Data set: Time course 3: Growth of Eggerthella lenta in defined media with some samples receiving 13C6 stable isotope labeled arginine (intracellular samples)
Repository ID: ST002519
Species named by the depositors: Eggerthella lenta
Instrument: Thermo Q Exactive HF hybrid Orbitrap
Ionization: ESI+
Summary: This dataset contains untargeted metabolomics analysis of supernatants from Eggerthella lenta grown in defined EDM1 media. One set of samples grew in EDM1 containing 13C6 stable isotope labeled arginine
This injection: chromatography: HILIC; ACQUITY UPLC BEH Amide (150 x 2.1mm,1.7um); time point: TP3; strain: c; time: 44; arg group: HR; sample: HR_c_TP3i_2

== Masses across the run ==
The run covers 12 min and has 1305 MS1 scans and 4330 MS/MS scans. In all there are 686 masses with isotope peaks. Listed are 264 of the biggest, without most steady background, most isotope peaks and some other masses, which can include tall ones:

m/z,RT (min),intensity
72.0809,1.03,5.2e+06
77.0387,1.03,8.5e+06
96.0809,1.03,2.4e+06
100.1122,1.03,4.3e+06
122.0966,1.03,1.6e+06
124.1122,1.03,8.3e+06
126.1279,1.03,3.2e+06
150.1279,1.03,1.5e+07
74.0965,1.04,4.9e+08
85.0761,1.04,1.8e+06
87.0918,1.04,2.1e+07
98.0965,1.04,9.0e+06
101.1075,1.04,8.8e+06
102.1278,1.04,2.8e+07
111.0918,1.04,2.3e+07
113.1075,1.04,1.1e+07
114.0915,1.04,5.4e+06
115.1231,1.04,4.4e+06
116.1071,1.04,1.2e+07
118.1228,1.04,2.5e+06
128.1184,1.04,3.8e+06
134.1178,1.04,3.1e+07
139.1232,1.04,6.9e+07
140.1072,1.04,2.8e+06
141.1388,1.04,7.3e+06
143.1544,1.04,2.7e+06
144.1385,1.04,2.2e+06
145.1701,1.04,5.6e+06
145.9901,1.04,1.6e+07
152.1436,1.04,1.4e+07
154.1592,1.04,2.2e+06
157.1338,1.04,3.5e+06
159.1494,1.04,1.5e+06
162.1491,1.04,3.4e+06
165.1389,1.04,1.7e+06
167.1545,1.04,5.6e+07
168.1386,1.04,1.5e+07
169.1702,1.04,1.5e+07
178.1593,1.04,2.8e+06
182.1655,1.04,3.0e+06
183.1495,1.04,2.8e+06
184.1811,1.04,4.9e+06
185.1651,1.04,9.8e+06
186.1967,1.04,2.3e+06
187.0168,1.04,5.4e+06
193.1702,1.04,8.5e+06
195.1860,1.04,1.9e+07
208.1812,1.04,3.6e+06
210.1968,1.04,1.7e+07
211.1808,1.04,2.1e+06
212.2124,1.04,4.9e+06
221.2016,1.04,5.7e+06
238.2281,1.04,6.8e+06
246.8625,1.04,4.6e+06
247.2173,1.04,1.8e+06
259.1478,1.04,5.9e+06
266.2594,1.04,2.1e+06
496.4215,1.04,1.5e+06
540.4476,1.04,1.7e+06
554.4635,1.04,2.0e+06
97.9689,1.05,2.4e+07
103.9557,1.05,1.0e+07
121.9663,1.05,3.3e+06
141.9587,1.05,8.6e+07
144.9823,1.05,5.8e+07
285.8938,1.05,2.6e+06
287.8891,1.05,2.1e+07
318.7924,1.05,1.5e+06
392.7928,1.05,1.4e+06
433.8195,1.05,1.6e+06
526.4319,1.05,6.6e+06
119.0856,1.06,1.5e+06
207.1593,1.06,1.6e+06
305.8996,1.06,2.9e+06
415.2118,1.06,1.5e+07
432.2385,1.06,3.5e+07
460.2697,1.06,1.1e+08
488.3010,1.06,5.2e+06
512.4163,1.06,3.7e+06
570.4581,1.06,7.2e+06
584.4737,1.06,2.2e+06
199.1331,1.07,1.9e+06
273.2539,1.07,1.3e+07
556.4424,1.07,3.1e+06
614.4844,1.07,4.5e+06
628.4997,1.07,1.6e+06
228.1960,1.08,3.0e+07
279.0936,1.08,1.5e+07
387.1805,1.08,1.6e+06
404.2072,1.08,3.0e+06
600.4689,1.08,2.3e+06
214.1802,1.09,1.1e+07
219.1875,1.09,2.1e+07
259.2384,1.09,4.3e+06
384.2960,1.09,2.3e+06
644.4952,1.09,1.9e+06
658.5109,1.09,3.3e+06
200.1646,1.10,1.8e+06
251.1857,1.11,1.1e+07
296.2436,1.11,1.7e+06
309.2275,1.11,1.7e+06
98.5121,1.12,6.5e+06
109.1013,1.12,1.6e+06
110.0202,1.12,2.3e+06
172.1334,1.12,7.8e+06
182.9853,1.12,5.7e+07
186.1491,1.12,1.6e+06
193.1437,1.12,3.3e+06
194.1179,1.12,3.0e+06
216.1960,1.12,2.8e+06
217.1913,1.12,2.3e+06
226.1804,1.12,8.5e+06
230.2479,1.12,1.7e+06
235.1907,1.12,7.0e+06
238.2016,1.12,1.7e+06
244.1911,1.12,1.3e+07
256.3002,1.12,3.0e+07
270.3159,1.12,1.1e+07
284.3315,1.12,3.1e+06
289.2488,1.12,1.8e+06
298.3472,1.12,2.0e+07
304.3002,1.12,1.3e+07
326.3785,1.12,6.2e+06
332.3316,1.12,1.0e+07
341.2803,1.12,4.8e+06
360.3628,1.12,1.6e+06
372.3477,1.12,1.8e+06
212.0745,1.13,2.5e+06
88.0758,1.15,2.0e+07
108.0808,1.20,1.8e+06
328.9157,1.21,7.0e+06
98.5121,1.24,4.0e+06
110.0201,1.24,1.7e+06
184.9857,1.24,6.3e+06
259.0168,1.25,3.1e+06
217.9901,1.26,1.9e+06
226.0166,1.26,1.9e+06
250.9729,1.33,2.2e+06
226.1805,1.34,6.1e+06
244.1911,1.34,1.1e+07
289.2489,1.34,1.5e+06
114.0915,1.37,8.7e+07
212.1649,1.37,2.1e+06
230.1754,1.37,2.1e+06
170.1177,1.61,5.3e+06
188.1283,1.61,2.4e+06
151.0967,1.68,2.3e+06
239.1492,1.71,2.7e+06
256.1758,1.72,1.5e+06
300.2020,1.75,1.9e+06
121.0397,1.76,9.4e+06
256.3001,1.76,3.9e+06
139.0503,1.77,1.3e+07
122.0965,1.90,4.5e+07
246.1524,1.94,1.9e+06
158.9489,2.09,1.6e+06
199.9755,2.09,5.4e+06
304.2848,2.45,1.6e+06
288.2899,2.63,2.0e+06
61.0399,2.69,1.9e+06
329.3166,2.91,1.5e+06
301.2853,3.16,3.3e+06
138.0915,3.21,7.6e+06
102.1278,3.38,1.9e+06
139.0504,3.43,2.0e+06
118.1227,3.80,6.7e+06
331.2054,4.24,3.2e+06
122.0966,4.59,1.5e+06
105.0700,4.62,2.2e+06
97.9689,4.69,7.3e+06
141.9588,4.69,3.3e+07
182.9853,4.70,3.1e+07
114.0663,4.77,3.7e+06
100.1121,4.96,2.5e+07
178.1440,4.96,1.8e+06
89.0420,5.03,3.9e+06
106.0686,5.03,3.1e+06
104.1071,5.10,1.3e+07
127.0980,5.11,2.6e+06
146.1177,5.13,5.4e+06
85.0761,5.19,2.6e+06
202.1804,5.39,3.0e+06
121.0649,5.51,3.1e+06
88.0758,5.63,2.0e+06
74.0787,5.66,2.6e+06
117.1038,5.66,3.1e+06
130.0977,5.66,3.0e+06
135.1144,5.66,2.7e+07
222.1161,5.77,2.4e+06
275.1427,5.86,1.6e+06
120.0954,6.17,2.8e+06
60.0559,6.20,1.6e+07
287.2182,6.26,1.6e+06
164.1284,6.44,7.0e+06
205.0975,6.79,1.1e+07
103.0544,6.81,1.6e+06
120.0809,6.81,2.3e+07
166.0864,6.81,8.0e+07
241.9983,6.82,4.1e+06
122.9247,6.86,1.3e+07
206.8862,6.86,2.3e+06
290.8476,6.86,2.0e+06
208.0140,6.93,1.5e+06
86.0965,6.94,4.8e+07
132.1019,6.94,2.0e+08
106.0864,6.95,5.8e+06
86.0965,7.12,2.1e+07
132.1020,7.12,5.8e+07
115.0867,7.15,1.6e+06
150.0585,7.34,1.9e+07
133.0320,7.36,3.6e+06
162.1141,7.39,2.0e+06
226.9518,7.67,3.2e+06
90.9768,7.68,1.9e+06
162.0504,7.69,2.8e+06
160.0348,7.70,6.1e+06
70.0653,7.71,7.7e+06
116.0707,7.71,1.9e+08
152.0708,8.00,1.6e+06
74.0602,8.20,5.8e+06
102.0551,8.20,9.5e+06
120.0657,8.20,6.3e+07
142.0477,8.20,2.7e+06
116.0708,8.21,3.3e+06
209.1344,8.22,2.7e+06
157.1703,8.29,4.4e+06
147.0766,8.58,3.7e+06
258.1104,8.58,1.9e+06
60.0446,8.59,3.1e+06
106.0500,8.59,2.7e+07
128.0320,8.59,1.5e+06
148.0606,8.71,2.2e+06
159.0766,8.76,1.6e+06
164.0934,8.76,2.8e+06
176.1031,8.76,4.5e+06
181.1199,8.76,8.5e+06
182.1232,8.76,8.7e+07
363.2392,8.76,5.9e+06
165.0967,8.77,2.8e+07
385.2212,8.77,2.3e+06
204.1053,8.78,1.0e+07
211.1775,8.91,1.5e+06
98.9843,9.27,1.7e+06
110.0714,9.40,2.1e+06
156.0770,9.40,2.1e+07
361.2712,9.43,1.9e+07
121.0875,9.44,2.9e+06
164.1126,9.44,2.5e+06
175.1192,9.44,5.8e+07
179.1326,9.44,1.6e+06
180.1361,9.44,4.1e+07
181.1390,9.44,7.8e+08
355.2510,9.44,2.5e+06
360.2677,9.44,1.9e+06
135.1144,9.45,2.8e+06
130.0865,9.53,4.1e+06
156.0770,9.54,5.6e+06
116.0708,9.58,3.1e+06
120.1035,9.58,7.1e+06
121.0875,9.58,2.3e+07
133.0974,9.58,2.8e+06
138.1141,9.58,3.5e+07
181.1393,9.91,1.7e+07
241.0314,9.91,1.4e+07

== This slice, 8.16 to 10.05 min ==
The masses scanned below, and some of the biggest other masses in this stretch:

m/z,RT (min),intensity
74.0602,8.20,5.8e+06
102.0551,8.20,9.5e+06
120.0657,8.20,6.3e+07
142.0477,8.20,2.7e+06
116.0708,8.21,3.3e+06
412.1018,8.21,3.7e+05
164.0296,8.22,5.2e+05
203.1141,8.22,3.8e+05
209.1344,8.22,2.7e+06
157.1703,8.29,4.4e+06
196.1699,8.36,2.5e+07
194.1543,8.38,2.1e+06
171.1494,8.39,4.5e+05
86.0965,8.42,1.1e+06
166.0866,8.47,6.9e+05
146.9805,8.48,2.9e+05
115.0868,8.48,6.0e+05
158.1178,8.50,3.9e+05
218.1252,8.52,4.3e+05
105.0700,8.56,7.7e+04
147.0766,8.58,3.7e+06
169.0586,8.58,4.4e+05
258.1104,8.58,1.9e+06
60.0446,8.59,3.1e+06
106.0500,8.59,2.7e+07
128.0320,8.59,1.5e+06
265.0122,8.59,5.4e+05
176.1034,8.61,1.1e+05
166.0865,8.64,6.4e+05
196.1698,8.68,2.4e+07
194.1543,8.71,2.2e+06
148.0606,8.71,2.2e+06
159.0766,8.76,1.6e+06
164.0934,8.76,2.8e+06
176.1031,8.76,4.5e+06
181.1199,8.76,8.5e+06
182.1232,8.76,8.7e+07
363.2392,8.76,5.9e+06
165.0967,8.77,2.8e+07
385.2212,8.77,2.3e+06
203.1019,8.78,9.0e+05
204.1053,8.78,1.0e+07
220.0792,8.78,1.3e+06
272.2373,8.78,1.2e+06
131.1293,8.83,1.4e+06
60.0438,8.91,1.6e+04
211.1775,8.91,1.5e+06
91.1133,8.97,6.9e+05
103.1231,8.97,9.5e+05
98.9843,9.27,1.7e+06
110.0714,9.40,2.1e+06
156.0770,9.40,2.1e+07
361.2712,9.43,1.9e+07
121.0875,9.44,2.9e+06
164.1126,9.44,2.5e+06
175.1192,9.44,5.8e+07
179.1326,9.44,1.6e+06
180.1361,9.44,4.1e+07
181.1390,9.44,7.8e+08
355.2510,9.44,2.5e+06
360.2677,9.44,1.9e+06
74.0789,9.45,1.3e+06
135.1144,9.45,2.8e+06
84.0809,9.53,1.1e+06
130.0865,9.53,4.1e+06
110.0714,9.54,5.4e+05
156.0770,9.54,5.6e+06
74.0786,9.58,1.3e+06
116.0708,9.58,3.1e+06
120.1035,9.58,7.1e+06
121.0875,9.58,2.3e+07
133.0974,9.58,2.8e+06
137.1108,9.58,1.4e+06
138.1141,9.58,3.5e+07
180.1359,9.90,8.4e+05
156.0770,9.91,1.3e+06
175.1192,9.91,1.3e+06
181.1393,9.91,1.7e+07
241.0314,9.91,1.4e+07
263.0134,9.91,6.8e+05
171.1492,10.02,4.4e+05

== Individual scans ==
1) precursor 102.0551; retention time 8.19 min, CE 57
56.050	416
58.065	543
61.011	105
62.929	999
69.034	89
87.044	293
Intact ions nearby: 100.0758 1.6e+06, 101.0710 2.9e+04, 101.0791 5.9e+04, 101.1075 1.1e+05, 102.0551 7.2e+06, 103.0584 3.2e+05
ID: The ion is C4H8NO2+.

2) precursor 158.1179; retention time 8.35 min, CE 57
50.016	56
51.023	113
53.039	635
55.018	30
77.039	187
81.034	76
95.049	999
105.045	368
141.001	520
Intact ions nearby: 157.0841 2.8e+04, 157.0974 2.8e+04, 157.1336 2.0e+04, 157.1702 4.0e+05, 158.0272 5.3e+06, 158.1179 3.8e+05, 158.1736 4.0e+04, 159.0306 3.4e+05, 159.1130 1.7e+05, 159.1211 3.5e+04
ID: The ion is C8H16NO2+.
Annotated peaks:
  m/z 95.049 C6H7O+
  m/z 81.034 C5H5O+
  m/z 77.039 C6H5+
  m/z 53.039 C4H5+
  m/z 51.023 C4H3+

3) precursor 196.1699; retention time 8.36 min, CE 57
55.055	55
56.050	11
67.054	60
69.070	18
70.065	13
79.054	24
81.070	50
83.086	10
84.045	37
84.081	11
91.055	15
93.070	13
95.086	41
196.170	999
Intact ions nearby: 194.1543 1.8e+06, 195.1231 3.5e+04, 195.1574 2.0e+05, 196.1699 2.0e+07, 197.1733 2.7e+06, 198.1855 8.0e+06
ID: C12H22NO+; most likely C12H21NO as [M+H]+. No structure assigned.
Annotated peaks:
  m/z 196.170 precursor
  m/z 95.086 C7H11+
  m/z 93.070 C7H9+
  m/z 91.055 C7H7+
  m/z 84.081 C5H10N+
  m/z 84.045 C4H6NO+
  m/z 83.086 C6H11+
  m/z 81.070 C6H9+
  m/z 79.054 C6H7+
  m/z 70.065 C4H8N+
  m/z 69.070 C5H9+
  m/z 67.054 C5H7+
  m/z 56.050 C3H6N+
  m/z 55.055 C4H7+
Candidates for C12H21NO [M+H]+, with the chance of each:
  5-[(E)-oct-1-enyl]pyrrolidin-2-one, CCCCCCC=CC1CCC(=O)N1: 0.16
  other: 0.84

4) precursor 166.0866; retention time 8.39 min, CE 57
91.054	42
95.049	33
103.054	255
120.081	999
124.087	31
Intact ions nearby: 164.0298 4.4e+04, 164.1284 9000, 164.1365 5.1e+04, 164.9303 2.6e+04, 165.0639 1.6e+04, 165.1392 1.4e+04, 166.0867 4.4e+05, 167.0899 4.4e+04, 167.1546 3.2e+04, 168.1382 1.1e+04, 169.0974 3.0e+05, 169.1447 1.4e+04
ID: Level 2: Phenylalanine | C9H11NO2 | [M+H]+ | NC(Cc1ccccc1)C(=O)O.
Annotated peaks:
  m/z 120.081 C8H10N+
  m/z 103.054 C8H7+
  m/z 91.054 C7H7+

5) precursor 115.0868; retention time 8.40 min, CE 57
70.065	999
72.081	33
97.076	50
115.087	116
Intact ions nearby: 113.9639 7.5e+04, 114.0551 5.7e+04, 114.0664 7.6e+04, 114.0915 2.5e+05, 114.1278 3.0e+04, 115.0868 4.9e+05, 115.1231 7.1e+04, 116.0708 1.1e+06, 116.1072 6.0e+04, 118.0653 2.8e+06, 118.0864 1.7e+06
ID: The ion is C5H11N2O+.
Annotated peaks:
  m/z 115.087 precursor
  m/z 97.076 C5H9N2+
  m/z 70.065 C4H8N+
Candidates, with the chance of each:
  3-aminopiperidin-2-one, NC1CCCNC1=O as [M+H]+: 0.34
  Ornithine, NCCCC(N)C(=O)O as [M+H-H2O]+: 0.28
  prolinamide, NC(=O)C1CCCN1 as [M+H]+: 0.07
  other: 0.31

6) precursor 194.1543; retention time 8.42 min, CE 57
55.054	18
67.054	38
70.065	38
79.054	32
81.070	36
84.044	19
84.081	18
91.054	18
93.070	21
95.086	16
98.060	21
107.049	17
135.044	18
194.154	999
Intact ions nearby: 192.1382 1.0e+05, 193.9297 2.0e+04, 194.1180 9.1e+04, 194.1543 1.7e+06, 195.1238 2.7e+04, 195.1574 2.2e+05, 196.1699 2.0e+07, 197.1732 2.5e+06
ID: C12H20NO+; most likely C12H19NO as [M+H]+. No structure assigned.
Annotated peaks:
  m/z 194.154 precursor
  m/z 107.049 C7H7O+
  m/z 98.060 C5H8NO+
  m/z 95.086 C7H11+
  m/z 93.070 C7H9+
  m/z 91.054 C7H7+
  m/z 84.081 C5H10N+
  m/z 84.044 C4H6NO+
  m/z 81.070 C6H9+
  m/z 79.054 C6H7+
  m/z 70.065 C4H8N+
  m/z 67.054 C5H7+
  m/z 55.054 C4H7+
Candidates for C12H19NO [M+H]+, with the chance of each:
  1-azatricyclo[7.3.1.05,13]tridecan-2-one, O=C1CCC2CCCC3CCCN1C32: 0.15
  4-methyl-9-azatricyclo[7.3.0.03,5]dodecan-8-one, CC1C2CCC(=O)N3CCCC3CC12: 0.06
  C=CCC1CCCC(=O)N2CCCC12: 0.05
  other: 0.74

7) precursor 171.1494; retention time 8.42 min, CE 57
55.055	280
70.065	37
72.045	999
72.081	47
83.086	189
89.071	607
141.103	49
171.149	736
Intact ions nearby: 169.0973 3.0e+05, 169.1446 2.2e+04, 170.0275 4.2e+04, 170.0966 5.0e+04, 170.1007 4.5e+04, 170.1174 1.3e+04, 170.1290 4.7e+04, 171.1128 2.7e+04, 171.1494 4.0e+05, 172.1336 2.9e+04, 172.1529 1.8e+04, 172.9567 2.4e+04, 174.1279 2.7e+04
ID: C9H19N2O+; most likely C9H18N2O as [M+H]+. No structure assigned.
Annotated peaks:
  m/z 171.149 precursor
  m/z 141.103 C7H13N2O+
  m/z 89.071 C3H9N2O+
  m/z 83.086 C6H11+
  m/z 72.081 C4H10N+
  m/z 72.045 C3H6NO+
  m/z 55.055 C4H7+
Candidates for C9H18N2O [M+H]+, with the chance of each:
  3-Cyclohexyl-1,1-dimethylurea, CN(C)C(=O)NC1CCCCC1: 0.28
  other: 0.72

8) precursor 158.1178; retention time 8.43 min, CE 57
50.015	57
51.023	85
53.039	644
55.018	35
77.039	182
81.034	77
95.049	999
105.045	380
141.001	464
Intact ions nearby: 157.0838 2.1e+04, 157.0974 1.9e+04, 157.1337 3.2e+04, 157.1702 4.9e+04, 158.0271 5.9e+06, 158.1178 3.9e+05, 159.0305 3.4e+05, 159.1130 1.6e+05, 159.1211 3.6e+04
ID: The ion is C8H16NO2+.
Annotated peaks:
  m/z 95.049 C6H7O+
  m/z 81.034 C5H5O+
  m/z 77.039 C6H5+
  m/z 53.039 C4H5+
  m/z 51.023 C4H3+

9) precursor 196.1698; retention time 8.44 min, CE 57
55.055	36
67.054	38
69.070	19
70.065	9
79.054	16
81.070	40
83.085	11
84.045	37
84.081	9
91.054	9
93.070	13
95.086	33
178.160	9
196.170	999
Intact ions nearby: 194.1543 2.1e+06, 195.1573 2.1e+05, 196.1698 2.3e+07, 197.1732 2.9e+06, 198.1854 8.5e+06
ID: The ion is C12H22NO+.
Annotated peaks:
  m/z 196.170 precursor
  m/z 178.160 C12H20N+
  m/z 95.086 C7H11+
  m/z 93.070 C7H9+
  m/z 91.054 C7H7+
  m/z 84.081 C5H10N+
  m/z 84.045 C4H6NO+
  m/z 83.085 C6H11+
  m/z 81.070 C6H9+
  m/z 79.054 C6H7+
  m/z 70.065 C4H8N+
  m/z 69.070 C5H9+
  m/z 67.054 C5H7+
  m/z 55.055 C4H7+

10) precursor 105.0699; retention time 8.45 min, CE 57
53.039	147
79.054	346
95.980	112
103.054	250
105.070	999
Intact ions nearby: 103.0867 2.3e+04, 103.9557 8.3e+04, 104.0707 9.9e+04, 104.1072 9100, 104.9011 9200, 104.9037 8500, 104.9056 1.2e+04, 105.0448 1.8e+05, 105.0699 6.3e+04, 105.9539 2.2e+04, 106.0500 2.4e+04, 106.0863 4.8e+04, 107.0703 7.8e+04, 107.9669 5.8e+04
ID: The ion is C8H9+.
Annotated peaks:
  m/z 105.070 precursor
  m/z 79.054 C6H7+
  m/z 53.039 C4H5+
Candidates for C8H10O [M+H-H2O]+, with the chance of each:
  2-Phenylethanol, OCCc1ccccc1: 0.13
  1-Phenylethanol, CC(O)c1ccccc1: 0.13
  4-Methylbenzyl alcohol, Cc1ccc(CO)cc1: 0.07
  3-methylbenzyl alcohol, Cc1cccc(CO)c1: 0.07
  2-Methylbenzyl alcohol, Cc1ccccc1CO: 0.03
  other: 0.57

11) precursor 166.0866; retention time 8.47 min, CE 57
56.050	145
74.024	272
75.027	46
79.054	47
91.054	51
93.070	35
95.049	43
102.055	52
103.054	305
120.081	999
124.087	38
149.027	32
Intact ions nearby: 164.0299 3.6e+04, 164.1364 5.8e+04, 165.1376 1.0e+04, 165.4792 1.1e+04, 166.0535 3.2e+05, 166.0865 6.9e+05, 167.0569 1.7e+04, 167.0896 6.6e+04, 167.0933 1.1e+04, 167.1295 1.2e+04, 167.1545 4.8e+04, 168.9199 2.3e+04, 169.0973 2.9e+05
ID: [M+H]+ of C9H11NO2. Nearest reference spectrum Phenylalanine, NC(Cc1ccccc1)C(=O)O; the fit is partial, so an isomer is as likely.
Annotated peaks:
  m/z 120.081 C8H10N+
  m/z 103.054 C8H7+
  m/z 95.049 C6H7O+
  m/z 93.070 C7H9+
  m/z 91.054 C7H7+
  m/z 79.054 C6H7+

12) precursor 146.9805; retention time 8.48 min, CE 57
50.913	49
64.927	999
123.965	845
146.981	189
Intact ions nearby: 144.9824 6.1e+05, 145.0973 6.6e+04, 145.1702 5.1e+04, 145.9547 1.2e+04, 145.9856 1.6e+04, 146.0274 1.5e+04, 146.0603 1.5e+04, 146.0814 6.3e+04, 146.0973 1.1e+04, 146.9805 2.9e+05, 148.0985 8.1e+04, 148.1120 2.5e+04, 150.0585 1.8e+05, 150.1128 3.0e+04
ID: Likely inorganic or metal-containing ion. This scan alone may not settle the call.

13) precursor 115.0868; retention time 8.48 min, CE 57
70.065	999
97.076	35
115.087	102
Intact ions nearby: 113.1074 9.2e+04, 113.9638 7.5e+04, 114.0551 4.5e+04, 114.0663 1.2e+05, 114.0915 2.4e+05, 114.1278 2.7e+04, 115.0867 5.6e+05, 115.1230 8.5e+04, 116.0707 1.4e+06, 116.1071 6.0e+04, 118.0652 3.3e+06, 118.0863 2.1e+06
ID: The ion is C5H11N2O+.
Annotated peaks:
  m/z 115.087 precursor
  m/z 70.065 C4H8N+
Candidates, with the chance of each:
  3-aminopiperidin-2-one, NC1CCCNC1=O as [M+H]+: 0.34
  Ornithine, NCCCC(N)C(=O)O as [M+H-H2O]+: 0.28
  prolinamide, NC(=O)C1CCCN1 as [M+H]+: 0.07
  other: 0.31

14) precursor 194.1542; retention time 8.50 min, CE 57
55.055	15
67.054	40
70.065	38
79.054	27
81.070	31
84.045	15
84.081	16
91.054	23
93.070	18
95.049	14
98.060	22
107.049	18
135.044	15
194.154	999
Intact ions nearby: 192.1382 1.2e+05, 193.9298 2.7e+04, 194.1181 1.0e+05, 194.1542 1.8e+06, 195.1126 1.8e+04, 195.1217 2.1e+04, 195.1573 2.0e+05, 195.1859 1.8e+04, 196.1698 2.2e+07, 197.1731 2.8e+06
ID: C12H20NO+; most likely C12H19NO as [M+H]+. No structure assigned.
Annotated peaks:
  m/z 194.154 precursor
  m/z 107.049 C7H7O+
  m/z 98.060 C5H8NO+
  m/z 95.049 C6H7O+
  m/z 93.070 C7H9+
  m/z 91.054 C7H7+
  m/z 84.081 C5H10N+
  m/z 84.045 C4H6NO+
  m/z 81.070 C6H9+
  m/z 79.054 C6H7+
  m/z 70.065 C4H8N+
  m/z 67.054 C5H7+
  m/z 55.055 C4H7+
Candidates for C12H19NO [M+H]+, with the chance of each:
  1-azatricyclo[7.3.1.05,13]tridecan-2-one, O=C1CCC2CCCC3CCCN1C32: 0.15
  4-methyl-9-azatricyclo[7.3.0.03,5]dodecan-8-one, CC1C2CCC(=O)N3CCCC3CC12: 0.06
  C=CCC1CCCC(=O)N2CCCC12: 0.05
  other: 0.74

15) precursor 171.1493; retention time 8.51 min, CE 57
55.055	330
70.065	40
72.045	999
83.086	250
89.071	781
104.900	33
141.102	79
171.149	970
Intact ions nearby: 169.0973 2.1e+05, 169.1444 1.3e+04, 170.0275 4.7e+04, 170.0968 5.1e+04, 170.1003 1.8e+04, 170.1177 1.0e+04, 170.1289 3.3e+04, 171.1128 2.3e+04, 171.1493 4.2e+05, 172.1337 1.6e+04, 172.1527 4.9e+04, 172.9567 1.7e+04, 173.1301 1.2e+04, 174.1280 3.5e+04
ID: C9H19N2O+; most likely C9H18N2O as [M+H]+. No structure assigned.
Annotated peaks:
  m/z 171.149 precursor
  m/z 141.102 C7H13N2O+
  m/z 89.071 C3H9N2O+
  m/z 83.086 C6H11+
  m/z 72.045 C3H6NO+
  m/z 70.065 C4H8N+
  m/z 55.055 C4H7+
Candidates for C9H18N2O [M+H]+, with the chance of each:
  3-Cyclohexyl-1,1-dimethylurea, CN(C)C(=O)NC1CCCCC1: 0.28
  other: 0.72

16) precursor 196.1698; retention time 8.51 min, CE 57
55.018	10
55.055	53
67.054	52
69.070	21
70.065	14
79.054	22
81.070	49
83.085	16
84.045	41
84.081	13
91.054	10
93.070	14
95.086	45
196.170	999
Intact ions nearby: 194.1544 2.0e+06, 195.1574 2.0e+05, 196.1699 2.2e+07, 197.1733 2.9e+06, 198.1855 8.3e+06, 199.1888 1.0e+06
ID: C12H22NO+; most likely C12H21NO as [M+H]+. No structure assigned.
Annotated peaks:
  m/z 196.170 precursor
  m/z 95.086 C7H11+
  m/z 93.070 C7H9+
  m/z 91.054 C7H7+
  m/z 84.081 C5H10N+
  m/z 84.045 C4H6NO+
  m/z 83.085 C6H11+
  m/z 81.070 C6H9+
  m/z 79.054 C6H7+
  m/z 70.065 C4H8N+
  m/z 69.070 C5H9+
  m/z 67.054 C5H7+
  m/z 55.055 C4H7+
  m/z 55.018 C3H3O+
Candidates for C12H21NO [M+H]+, with the chance of each:
  5-[(E)-oct-1-enyl]pyrrolidin-2-one, CCCCCCC=CC1CCC(=O)N1: 0.16
  other: 0.84

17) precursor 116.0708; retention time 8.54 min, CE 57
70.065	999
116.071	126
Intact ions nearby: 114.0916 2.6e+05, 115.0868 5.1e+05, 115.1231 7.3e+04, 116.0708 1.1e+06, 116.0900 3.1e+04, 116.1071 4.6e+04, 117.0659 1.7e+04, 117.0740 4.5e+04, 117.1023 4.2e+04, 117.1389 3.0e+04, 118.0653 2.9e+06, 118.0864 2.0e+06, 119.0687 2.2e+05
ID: The ion is C5H10NO2+. Possibly formed in the source.
Annotated peaks:
  m/z 116.071 precursor
  m/z 70.065 C4H8N+

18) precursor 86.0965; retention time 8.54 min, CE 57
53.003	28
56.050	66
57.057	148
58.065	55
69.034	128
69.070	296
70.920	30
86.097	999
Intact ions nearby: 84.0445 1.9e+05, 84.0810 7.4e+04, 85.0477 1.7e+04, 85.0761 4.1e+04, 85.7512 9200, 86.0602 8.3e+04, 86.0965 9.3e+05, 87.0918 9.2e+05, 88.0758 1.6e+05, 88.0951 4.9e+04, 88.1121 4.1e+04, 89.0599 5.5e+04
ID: The ion is C5H12N+. Possibly formed in the source.
Annotated peaks:
  m/z 86.097 precursor
  m/z 69.070 C5H9+
  m/z 58.065 C3H8N+
  m/z 56.050 C3H6N+

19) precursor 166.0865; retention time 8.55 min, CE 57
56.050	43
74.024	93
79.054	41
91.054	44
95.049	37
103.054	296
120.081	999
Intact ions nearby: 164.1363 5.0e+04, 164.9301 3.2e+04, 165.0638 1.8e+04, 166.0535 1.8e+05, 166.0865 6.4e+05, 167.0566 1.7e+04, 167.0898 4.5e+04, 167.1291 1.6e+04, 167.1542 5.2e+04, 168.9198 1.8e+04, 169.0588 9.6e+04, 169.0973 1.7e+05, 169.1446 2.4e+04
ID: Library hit: Phenylalanine; C9H11NO2; [M+H]+; NC(Cc1ccccc1)C(=O)O. No standard was run, so an isomer is possible.
Annotated peaks:
  m/z 120.081 C8H10N+
  m/z 103.054 C8H7+
  m/z 95.049 C6H7O+
  m/z 91.054 C7H7+
  m/z 79.054 C6H7+

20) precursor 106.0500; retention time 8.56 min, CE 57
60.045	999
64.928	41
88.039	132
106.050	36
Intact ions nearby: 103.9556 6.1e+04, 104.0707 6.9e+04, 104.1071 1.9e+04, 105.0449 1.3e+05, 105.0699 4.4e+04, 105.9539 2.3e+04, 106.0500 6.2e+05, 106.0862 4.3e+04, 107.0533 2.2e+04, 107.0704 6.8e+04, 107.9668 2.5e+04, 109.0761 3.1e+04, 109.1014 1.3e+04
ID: The ion is C3H8NO3+.
Annotated peaks:
  m/z 106.050 precursor
  m/z 88.039 C3H6NO2+
  m/z 60.045 C2H6NO+

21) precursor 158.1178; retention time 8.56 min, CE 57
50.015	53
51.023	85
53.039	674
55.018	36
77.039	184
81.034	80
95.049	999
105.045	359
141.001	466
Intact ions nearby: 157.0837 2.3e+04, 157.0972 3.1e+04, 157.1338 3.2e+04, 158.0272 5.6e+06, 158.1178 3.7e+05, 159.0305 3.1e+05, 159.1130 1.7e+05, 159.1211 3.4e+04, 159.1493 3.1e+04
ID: The ion is C8H16NO2+.
Annotated peaks:
  m/z 95.049 C6H7O+
  m/z 81.034 C5H5O+
  m/z 77.039 C6H5+
  m/z 53.039 C4H5+
  m/z 51.023 C4H3+

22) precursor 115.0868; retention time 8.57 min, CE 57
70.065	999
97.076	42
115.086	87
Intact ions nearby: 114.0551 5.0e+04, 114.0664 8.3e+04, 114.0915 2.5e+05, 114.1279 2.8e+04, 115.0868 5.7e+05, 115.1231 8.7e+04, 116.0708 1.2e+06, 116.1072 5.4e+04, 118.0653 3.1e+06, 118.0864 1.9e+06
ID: The ion is C5H11N2O+. Possibly formed in the source.
Annotated peaks:
  m/z 115.086 precursor
  m/z 97.076 C5H9N2+
  m/z 70.065 C4H8N+

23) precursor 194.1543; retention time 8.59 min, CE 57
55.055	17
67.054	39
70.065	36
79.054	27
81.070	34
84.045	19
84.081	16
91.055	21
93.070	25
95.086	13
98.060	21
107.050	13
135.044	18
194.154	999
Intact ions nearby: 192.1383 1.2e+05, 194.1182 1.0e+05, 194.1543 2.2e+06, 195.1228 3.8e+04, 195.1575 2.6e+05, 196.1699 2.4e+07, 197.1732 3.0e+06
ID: C12H20NO+; most likely C12H19NO as [M+H]+. No structure assigned.
Annotated peaks:
  m/z 194.154 precursor
  m/z 107.050 C7H7O+
  m/z 98.060 C5H8NO+
  m/z 95.086 C7H11+
  m/z 93.070 C7H9+
  m/z 91.055 C7H7+
  m/z 84.081 C5H10N+
  m/z 84.045 C4H6NO+
  m/z 81.070 C6H9+
  m/z 79.054 C6H7+
  m/z 70.065 C4H8N+
  m/z 67.054 C5H7+
  m/z 55.055 C4H7+
Candidates for C12H19NO [M+H]+, with the chance of each:
  1-azatricyclo[7.3.1.05,13]tridecan-2-one, O=C1CCC2CCCC3CCCN1C32: 0.15
  4-methyl-9-azatricyclo[7.3.0.03,5]dodecan-8-one, CC1C2CCC(=O)N3CCCC3CC12: 0.06
  C=CCC1CCCC(=O)N2CCCC12: 0.05
  other: 0.74

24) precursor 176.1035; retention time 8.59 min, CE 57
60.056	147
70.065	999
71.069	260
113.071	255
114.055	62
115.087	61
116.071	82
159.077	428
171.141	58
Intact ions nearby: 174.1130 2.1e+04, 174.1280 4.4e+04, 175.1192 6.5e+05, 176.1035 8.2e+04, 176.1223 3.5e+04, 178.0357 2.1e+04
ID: Level 2: Citrulline | C6H13N3O3 | [M+H]+ | NC(=O)NCCCC(N)C(=O)O No standard was run, so an isomer is possible.
Annotated peaks:
  m/z 159.077 C6H11N2O3+
  m/z 116.071 C5H10NO2+
  m/z 115.087 C5H11N2O+
  m/z 114.055 C5H8NO2+
  m/z 113.071 C5H9N2O+
  m/z 70.065 C4H8N+

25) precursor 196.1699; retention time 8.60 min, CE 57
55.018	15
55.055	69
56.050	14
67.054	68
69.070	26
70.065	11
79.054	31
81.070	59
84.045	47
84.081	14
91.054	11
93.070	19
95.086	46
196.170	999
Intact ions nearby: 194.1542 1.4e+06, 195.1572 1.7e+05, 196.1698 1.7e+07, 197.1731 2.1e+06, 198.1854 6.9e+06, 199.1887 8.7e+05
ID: C12H22NO+; most likely C12H21NO as [M+H]+. No structure assigned.
Annotated peaks:
  m/z 196.170 precursor
  m/z 95.086 C7H11+
  m/z 93.070 C7H9+
  m/z 91.054 C7H7+
  m/z 84.081 C5H10N+
  m/z 84.045 C4H6NO+
  m/z 81.070 C6H9+
  m/z 79.054 C6H7+
  m/z 70.065 C4H8N+
  m/z 69.070 C5H9+
  m/z 67.054 C5H7+
  m/z 56.050 C3H6N+
  m/z 55.055 C4H7+
  m/z 55.018 C3H3O+
Candidates for C12H21NO [M+H]+, with the chance of each:
  5-[(E)-oct-1-enyl]pyrrolidin-2-one, CCCCCCC=CC1CCC(=O)N1: 0.16
  other: 0.84

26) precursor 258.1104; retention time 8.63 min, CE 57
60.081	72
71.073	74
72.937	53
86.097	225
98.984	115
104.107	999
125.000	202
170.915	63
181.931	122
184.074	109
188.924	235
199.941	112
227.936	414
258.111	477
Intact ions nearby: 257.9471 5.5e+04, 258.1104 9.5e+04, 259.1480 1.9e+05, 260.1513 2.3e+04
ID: The ion is C8H21NO6P+. Class: Glycerophospholipids.
Annotated peaks:
  m/z 258.111 precursor
  m/z 184.074 C5H15NO4P+
  m/z 125.000 C2H6O4P+
  m/z 104.107 C5H14NO+
  m/z 98.984 H4O4P+
  m/z 86.097 C5H12N+
  m/z 60.081 C3H10N+

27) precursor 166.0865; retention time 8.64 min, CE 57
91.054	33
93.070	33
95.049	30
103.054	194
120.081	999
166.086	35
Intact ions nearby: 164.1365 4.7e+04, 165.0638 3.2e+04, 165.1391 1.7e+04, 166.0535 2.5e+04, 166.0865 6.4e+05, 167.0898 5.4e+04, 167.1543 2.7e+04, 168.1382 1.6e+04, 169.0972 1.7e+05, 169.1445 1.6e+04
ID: Phenylalanine, C9H11NO2, [M+H]+, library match (level 2). SMILES O=C(O)C(N)Cc1ccccc1 Isomers are not excluded.
Annotated peaks:
  m/z 166.086 precursor
  m/z 120.081 C8H10N+
  m/z 103.054 C8H7+
  m/z 93.070 C7H9+
  m/z 91.054 C7H7+

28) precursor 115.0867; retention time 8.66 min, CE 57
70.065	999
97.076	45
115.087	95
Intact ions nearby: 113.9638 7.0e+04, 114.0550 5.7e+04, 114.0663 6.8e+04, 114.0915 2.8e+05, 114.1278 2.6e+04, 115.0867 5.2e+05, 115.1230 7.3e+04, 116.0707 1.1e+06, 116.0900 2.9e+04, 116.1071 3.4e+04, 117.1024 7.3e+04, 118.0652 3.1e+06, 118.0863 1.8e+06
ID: The ion is C5H11N2O+.
Annotated peaks:
  m/z 115.087 precursor
  m/z 97.076 C5H9N2+
  m/z 70.065 C4H8N+
Candidates, with the chance of each:
  3-aminopiperidin-2-one, NC1CCCNC1=O as [M+H]+: 0.34
  Ornithine, NCCCC(N)C(=O)O as [M+H-H2O]+: 0.28
  prolinamide, NC(=O)C1CCCN1 as [M+H]+: 0.07
  other: 0.31

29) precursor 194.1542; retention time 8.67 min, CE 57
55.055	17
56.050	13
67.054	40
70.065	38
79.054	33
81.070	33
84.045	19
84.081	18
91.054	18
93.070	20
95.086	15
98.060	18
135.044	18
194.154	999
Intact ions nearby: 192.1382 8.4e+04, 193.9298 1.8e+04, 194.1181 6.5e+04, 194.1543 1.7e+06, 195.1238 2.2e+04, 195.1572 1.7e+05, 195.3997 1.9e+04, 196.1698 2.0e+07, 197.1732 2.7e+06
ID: C12H20NO+; most likely C12H19NO as [M+H]+. No structure assigned.
Annotated peaks:
  m/z 194.154 precursor
  m/z 98.060 C5H8NO+
  m/z 95.086 C7H11+
  m/z 93.070 C7H9+
  m/z 91.054 C7H7+
  m/z 84.081 C5H10N+
  m/z 84.045 C4H6NO+
  m/z 81.070 C6H9+
  m/z 79.054 C6H7+
  m/z 70.065 C4H8N+
  m/z 67.054 C5H7+
  m/z 56.050 C3H6N+
  m/z 55.055 C4H7+
Candidates for C12H19NO [M+H]+, with the chance of each:
  1-azatricyclo[7.3.1.05,13]tridecan-2-one, O=C1CCC2CCCC3CCCN1C32: 0.15
  4-methyl-9-azatricyclo[7.3.0.03,5]dodecan-8-one, CC1C2CCC(=O)N3CCCC3CC12: 0.06
  C=CCC1CCCC(=O)N2CCCC12: 0.05
  other: 0.74

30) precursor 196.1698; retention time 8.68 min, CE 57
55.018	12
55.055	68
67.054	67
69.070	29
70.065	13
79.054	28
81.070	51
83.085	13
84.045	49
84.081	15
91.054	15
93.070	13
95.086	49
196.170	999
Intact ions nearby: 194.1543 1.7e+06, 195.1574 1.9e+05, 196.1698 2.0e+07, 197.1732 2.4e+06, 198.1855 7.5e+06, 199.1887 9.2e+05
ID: C12H22NO+; most likely C12H21NO as [M+H]+. No structure assigned.
Annotated peaks:
  m/z 196.170 precursor
  m/z 95.086 C7H11+
  m/z 93.070 C7H9+
  m/z 91.054 C7H7+
  m/z 84.081 C5H10N+
  m/z 84.045 C4H6NO+
  m/z 83.085 C6H11+
  m/z 81.070 C6H9+
  m/z 79.054 C6H7+
  m/z 70.065 C4H8N+
  m/z 69.070 C5H9+
  m/z 67.054 C5H7+
  m/z 55.055 C4H7+
  m/z 55.018 C3H3O+
Candidates for C12H21NO [M+H]+, with the chance of each:
  5-[(E)-oct-1-enyl]pyrrolidin-2-one, CCCCCCC=CC1CCC(=O)N1: 0.16
  other: 0.84

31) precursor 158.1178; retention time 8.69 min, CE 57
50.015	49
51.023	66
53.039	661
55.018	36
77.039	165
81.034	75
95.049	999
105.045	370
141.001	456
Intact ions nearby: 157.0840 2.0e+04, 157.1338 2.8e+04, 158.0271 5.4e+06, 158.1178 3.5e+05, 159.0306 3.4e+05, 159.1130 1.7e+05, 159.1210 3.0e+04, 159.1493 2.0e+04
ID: The ion is C8H16NO2+.
Annotated peaks:
  m/z 95.049 C6H7O+
  m/z 81.034 C5H5O+
  m/z 77.039 C6H5+
  m/z 53.039 C4H5+
  m/z 51.023 C4H3+

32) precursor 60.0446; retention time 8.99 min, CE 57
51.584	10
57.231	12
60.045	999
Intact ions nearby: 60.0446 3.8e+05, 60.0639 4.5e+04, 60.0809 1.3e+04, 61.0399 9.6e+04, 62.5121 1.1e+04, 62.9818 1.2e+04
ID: Tentative composition C2H6NO+. Possibly formed in the source.

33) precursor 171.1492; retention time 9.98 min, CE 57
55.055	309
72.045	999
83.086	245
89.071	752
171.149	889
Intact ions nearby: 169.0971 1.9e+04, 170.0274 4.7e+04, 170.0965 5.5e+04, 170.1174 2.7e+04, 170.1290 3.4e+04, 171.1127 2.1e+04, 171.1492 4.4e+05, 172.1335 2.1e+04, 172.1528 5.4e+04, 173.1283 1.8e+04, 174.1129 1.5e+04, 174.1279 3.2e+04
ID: C9H19N2O+; most likely C9H18N2O as [M+H]+. No structure assigned.
Annotated peaks:
  m/z 171.149 precursor
  m/z 89.071 C3H9N2O+
  m/z 83.086 C6H11+
  m/z 72.045 C3H6NO+
  m/z 55.055 C4H7+
Candidates for C9H18N2O [M+H]+, with the chance of each:
  3-Cyclohexyl-1,1-dimethylurea, CN(C)C(=O)NC1CCCCC1: 0.28
  other: 0.72

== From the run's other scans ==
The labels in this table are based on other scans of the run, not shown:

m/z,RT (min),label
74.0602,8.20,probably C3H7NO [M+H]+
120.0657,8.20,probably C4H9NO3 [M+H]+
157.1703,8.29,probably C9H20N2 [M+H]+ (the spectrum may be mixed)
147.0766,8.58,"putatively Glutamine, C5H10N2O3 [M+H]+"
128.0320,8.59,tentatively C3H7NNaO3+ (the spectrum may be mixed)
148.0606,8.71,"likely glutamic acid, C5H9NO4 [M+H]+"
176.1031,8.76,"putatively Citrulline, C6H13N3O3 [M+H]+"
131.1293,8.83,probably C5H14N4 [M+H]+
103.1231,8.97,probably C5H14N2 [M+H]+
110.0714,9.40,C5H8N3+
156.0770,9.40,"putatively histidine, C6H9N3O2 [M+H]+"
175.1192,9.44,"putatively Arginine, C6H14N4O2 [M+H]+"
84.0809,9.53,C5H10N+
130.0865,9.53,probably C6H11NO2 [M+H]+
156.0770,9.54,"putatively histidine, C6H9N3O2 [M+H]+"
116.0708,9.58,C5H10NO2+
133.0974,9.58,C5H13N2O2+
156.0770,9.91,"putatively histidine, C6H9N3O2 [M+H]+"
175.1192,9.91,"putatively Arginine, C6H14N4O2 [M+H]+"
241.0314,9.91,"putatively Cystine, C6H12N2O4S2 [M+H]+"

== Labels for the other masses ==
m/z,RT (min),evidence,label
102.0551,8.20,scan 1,probably C4H8NO2+
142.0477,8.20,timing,probably [M+Na]+ of the molecule that gives 120.0657 (C4H9NO3)
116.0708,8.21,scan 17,C5H10NO2+
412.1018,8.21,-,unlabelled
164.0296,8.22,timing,probably [M+2Na-H]+ of the molecule that gives 120.0657 (C4H9NO3)
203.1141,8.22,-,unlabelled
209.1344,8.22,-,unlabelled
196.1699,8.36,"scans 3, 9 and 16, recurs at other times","probably C12H21NO [M+H]+ (perhaps background, or a peak's tail)"
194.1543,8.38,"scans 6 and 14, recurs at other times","probably C12H19NO [M+H]+ (perhaps background, or a peak's tail)"
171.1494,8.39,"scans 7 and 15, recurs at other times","probably C9H18N2O [M+H]+ (perhaps background, or a peak's tail)"
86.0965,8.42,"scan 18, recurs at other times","C5H12N+ (perhaps background, or a peak's tail)"
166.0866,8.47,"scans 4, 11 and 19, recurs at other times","putatively Phenylalanine, C9H11NO2 [M+H]+ (perhaps background, or a peak's tail)"
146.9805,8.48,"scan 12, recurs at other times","probably an inorganic or metal-containing ion (perhaps background, or a peak's tail)"
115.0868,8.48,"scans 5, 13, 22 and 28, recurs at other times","C5H11N2O+ (perhaps background, or a peak's tail)"
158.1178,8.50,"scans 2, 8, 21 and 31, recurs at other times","C8H16NO2+ (perhaps background, or a peak's tail)"
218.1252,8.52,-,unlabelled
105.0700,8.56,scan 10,C8H9+
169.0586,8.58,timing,probably [M+Na]+ of the molecule that gives 147.0766 (putatively Glutamine)
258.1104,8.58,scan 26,C8H21NO6P+
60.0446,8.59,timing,probably an in-source fragment of the molecule that gives 106.0500 (C3H8NO3+)
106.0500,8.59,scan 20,C3H8NO3+
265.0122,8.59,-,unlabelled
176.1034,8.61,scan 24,"putatively Citrulline, C6H13N3O3 [M+H]+"
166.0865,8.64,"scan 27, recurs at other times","putatively Phenylalanine, C9H11NO2 [M+H]+ (perhaps background, or a peak's tail)"
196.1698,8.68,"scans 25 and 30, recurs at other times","probably C12H21NO [M+H]+ (perhaps background, or a peak's tail)"
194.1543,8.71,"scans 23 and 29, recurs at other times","probably C12H19NO [M+H]+ (perhaps background, or a peak's tail)"
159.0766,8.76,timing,probably [M+H-NH3]+ of the molecule that gives 176.1031 (putatively Citrulline)
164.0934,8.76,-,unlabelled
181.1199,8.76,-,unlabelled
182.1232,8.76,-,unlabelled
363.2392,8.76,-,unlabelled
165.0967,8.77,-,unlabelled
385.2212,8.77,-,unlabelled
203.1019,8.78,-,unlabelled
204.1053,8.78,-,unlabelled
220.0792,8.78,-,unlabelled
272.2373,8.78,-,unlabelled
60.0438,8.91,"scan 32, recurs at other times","tentatively C2H6NO+ (perhaps background, or a peak's tail)"
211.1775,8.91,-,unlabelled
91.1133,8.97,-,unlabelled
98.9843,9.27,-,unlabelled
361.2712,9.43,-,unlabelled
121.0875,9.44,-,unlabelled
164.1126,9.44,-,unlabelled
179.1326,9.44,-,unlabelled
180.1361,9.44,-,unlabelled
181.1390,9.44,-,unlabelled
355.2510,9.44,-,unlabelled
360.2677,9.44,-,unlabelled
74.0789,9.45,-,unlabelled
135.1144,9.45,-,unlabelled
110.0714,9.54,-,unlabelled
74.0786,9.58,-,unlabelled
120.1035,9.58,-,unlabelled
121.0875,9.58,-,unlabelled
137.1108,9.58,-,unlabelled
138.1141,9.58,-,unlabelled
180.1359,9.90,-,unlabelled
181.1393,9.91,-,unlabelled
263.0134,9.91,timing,probably [M+Na]+ of the molecule that gives 241.0314 (putatively Cystine)
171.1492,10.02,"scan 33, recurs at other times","probably C9H18N2O [M+H]+ (perhaps background, or a peak's tail)"

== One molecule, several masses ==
- At 8.20 min, 3 masses probably come from one molecule, C4H9NO3: 120.0657 [M+H]+, 142.0477 [M+Na]+ and 164.0296 [M+2Na-H]+.
- At 8.58 min, 2 masses probably come from one molecule, putatively Glutamine (C5H10N2O3): 147.0766 [M+H]+ and 169.0586 [M+Na]+.
- At 8.76 min, 2 masses probably come from one molecule, putatively Citrulline (C6H13N3O3): 176.1031 [M+H]+ and 159.0766 [M+H-NH3]+.
- At 9.91 min, 2 masses probably come from one molecule, putatively Cystine (C6H12N2O4S2): 241.0314 [M+H]+ and 263.0134 [M+Na]+.